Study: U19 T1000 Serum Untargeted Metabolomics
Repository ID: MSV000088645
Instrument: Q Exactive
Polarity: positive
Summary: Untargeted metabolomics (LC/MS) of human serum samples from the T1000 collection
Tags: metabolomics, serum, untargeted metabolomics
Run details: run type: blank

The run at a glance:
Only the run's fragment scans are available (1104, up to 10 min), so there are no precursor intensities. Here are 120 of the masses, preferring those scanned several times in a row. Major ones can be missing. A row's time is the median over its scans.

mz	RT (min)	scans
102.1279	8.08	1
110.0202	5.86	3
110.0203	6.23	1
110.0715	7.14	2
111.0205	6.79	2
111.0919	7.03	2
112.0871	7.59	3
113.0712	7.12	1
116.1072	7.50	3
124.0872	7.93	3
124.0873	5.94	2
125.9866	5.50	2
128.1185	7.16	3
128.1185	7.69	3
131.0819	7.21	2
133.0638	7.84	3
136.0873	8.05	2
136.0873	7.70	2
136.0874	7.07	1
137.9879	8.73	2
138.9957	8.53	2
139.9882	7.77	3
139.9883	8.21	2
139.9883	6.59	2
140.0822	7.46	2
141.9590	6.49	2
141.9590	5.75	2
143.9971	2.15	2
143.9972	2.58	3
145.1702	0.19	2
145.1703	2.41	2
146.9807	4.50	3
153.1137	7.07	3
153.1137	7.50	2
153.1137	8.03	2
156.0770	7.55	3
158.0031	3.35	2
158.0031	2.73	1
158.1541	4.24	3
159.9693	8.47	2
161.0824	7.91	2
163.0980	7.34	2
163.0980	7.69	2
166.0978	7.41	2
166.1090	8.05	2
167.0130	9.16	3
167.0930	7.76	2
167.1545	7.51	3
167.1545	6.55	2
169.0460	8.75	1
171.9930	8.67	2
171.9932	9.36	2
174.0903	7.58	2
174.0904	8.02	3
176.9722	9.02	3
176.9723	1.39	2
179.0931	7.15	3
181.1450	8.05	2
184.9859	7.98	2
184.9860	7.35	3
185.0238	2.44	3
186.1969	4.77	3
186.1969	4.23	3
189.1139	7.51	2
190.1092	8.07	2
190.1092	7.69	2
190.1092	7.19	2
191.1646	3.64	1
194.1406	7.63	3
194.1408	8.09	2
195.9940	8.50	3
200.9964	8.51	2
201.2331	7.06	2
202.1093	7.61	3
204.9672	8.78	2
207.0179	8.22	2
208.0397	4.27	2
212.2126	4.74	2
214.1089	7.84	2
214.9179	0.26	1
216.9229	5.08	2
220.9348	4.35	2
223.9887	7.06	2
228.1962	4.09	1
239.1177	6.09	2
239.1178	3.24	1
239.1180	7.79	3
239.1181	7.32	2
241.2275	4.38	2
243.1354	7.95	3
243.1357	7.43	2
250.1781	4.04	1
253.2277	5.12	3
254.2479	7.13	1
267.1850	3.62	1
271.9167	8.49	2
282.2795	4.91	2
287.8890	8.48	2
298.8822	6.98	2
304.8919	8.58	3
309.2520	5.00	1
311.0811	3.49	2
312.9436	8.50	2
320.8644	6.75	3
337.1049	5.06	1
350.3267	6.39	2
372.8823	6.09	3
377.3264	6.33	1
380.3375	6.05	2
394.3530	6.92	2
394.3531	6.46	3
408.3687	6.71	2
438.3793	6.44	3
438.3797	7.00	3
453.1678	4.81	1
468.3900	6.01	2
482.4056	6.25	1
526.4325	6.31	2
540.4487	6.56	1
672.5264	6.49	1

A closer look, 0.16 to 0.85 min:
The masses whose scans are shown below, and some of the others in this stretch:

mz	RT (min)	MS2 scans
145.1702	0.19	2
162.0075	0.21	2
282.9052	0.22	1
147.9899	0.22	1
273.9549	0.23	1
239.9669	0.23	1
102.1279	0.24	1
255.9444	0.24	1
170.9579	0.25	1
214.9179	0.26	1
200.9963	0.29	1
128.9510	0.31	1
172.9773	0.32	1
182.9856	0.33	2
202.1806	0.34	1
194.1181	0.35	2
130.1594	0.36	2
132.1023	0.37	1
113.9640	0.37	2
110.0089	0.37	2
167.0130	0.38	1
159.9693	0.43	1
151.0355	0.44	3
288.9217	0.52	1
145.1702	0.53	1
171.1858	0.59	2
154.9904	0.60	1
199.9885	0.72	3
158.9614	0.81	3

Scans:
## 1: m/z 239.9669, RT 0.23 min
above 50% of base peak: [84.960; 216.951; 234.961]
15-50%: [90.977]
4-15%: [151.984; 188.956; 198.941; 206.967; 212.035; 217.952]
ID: Likely inorganic or metal-containing ion. Estimated probability 0.80.

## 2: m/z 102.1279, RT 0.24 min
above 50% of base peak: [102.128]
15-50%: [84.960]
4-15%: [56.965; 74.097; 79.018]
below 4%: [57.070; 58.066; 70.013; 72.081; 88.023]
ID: Ion C6H16N+, likely [M+H]+ of C6H15N; structure open.

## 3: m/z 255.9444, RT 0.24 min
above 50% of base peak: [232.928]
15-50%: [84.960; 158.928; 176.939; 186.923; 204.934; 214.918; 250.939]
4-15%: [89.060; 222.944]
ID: Likely inorganic or metal-containing ion. Estimated probability 0.80.

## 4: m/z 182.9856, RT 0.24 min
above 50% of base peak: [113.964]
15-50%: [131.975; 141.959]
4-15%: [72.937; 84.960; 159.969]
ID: Likely inorganic or metal-containing ion. Estimated probability 0.80.

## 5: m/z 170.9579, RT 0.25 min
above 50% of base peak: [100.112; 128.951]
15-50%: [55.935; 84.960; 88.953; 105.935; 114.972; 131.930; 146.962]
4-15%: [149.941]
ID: Likely inorganic or metal-containing ion. Estimated probability 0.80.

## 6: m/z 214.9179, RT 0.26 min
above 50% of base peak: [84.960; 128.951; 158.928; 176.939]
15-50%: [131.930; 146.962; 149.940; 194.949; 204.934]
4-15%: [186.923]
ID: Likely inorganic or metal-containing ion. Estimated probability 0.80.

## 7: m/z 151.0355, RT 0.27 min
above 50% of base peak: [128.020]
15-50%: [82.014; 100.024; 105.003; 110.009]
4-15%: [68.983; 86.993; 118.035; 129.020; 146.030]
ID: Reads as magnesium adduct ion (MgC5H7N2O2+). Estimated probability 0.79.

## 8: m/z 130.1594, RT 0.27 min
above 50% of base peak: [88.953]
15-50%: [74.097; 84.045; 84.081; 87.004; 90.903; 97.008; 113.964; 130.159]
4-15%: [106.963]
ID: Best ion formula, uncertain: C8H20N+. This scan alone may not settle the call. Some main peaks are unassigned, so the spectrum may be mixed.

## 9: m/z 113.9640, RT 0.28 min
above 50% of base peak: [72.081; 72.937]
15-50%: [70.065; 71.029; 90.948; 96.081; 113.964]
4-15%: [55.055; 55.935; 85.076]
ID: Reads as iron adduct ion (FeC2H4NO+). This scan alone may not settle the call. Estimated probability 0.95.

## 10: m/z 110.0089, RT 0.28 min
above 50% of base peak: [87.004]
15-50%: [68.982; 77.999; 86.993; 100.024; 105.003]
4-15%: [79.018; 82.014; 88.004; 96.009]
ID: Reads as magnesium adduct ion (MgC3H4NO2+). Estimated probability 0.94.

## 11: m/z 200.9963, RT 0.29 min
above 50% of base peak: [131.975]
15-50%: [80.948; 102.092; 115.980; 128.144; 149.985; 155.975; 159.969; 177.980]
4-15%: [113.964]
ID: Likely inorganic or metal-containing ion. Estimated probability 0.80.

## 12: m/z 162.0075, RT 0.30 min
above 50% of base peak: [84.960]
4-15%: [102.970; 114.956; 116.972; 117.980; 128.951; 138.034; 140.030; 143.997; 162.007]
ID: Likely inorganic or metal-containing ion. Estimated probability 0.80.

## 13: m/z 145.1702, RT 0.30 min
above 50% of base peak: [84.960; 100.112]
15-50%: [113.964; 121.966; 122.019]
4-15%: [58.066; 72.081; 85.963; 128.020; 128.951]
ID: Ion C8H21N2+, likely [M+H]+ of C8H20N2; structure open. Some main peaks are unassigned, so the spectrum may be mixed.

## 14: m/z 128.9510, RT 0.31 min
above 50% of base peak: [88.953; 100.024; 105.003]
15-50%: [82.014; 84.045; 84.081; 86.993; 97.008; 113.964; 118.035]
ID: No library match. Formula: undetermined.

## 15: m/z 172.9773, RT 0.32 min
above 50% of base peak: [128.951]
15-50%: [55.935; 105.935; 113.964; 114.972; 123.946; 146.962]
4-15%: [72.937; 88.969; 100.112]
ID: Likely inorganic or metal-containing ion. Estimated probability 0.80.

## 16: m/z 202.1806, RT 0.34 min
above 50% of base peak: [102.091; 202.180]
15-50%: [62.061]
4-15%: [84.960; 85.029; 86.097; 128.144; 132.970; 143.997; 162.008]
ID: Tentatively 4-Hydroxy-1-(2-hydroxyethyl)-2,2,6,6-tetramethylpiperidine, CC1(C)CC(O)CC(C)(C)N1CCO (C11H23NO2, [M+H]+). Estimated probability 0.52.
Ranked candidates for C11H23NO2 [M+H]+: 4-Hydroxy-1-(2-hydroxyethyl)-2,2,6,6-tetramethylpiperidine, CC1(C)CC(O)CC(C)(C)N1CCO (0.52); 1-(2-hydroxyethyl)-2,2,5,5-tetramethylpiperidin-4-ol, CC1(C)CN(CCO)C(C)(C)CC1O (0.06); 1-hydroxy-2,2,6-trimethyl-6-propylpiperidin-4-ol, CCCC1(C)CC(O)CC(C)(C)N1O (0.06); 1-(2-hydroxyethyl)-2,2,5,6-tetramethylpiperidin-4-ol, CC1C(O)CC(C)(C)N(CCO)C1C (0.05); 1-(1-hydroxyethyl)-2,2,6,6-tetramethylpiperidin-4-ol, CC(O)N1C(C)(C)CC(O)CC1(C)C (0.04); something else (0.27)
Peak formulas, by exact mass: 62.061 = C2H8NO+; 85.029 = C4H5O2+; 86.097 = C5H12N+; 102.091 = C5H12NO+; 128.144 = C8H18N+ loss of C3H6O2; 202.180 = C11H24NO2+ (precursor)

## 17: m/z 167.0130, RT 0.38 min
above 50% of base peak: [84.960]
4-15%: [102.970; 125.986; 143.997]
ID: Likely inorganic or metal-containing ion. Estimated probability 0.80.

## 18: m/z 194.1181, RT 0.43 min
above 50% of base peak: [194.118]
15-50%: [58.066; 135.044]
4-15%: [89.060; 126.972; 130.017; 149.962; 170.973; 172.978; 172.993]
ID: Best ion formula, uncertain: C11H16NO2+. Estimated probability 0.66.
Ranked candidates for C11H16NO2 [M]+: (3-carboxyphenyl)methyl-trimethylazanium, C[N+](C)(C)Cc1cccc(C(=O)O)c1 (0.39); (4-carboxyphenyl)methyl-trimethylazanium, C[N+](C)(C)Cc1ccc(C(=O)O)cc1 (0.05); something else (0.56)
Peak formulas, by exact mass: 58.066 = C3H8N+; 135.044 = C8H7O2+ loss of C3H9N; 194.118 = C11H16NO2+ (precursor)

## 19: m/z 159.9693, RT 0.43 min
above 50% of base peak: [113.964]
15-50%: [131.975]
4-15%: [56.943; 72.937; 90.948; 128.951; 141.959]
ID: Likely inorganic or metal-containing ion. Estimated probability 0.80.

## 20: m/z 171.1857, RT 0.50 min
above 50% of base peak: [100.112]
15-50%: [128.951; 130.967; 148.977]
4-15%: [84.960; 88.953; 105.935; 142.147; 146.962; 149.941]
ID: Ion C10H23N2+, likely [M+H]+ of C10H22N2; structure open. Some main peaks are unassigned, so the spectrum may be mixed.

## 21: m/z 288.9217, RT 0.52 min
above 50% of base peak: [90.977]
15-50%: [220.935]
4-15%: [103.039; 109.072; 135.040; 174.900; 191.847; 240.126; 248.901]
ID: Likely inorganic or metal-containing ion. Estimated probability 0.80.

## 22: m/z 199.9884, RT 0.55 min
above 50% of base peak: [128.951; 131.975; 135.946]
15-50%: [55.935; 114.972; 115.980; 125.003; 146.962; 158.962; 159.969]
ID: Likely inorganic or metal-containing ion. Estimated probability 0.80.

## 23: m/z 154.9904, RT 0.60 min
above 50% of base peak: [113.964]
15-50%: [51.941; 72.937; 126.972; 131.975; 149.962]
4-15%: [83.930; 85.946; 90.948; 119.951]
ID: Likely inorganic or metal-containing ion. Estimated probability 0.80.

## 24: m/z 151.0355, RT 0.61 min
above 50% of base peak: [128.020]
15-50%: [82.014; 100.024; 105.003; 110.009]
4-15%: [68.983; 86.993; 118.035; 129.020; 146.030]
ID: Reads as magnesium adduct ion (MgC5H7N2O2+). Estimated probability 0.79.

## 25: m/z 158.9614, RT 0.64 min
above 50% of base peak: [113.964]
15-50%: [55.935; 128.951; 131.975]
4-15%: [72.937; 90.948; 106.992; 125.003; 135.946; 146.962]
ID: Likely salt cluster ion. Estimated probability 0.80.

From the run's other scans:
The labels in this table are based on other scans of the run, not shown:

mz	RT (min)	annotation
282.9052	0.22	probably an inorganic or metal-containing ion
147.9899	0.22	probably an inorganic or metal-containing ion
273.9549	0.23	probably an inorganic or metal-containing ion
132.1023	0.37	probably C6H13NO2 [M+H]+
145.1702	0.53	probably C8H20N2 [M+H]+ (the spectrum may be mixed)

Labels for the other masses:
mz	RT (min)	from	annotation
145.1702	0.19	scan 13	probably C8H20N2 [M+H]+ (the spectrum may be mixed)
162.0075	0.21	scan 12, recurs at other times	probably an inorganic or metal-containing ion (perhaps background, or a peak's tail)
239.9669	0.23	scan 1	probably an inorganic or metal-containing ion
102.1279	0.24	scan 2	probably C6H15N [M+H]+
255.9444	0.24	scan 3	probably an inorganic or metal-containing ion
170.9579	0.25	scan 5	probably an inorganic or metal-containing ion
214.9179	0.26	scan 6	probably an inorganic or metal-containing ion
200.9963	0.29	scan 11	probably an inorganic or metal-containing ion
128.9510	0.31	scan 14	not assigned
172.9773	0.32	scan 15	probably an inorganic or metal-containing ion
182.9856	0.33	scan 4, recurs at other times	probably an inorganic or metal-containing ion (perhaps background, or a peak's tail)
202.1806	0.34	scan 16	tentatively 4-Hydroxy-1-(2-hydroxyethyl)-2,2,6,6-tetramethylpiperidine, C11H23NO2 [M+H]+, usually a lab contaminant
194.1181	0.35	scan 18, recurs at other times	tentatively C11H16NO2+ (perhaps background, or a peak's tail)
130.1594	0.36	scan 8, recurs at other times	tentatively C8H20N+ (the spectrum may be mixed) (perhaps background, or a peak's tail)
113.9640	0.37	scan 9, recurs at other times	probably an iron adduct ion (perhaps background, or a peak's tail)
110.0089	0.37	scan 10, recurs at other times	probably a magnesium adduct ion (perhaps background, or a peak's tail)
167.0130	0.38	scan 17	probably an inorganic or metal-containing ion
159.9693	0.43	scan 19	probably an inorganic or metal-containing ion
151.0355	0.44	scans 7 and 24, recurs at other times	probably a magnesium adduct ion (perhaps background, or a peak's tail)
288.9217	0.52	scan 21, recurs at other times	probably an inorganic or metal-containing ion (perhaps background, or a peak's tail)
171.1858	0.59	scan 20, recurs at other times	probably C10H22N2 [M+H]+ (the spectrum may be mixed) (perhaps background, or a peak's tail)
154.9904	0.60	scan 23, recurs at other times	probably an inorganic or metal-containing ion (perhaps background, or a peak's tail)
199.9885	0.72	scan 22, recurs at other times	probably an inorganic or metal-containing ion (perhaps background, or a peak's tail)
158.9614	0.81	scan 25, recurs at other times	probably a salt cluster ion (perhaps background, or a peak's tail)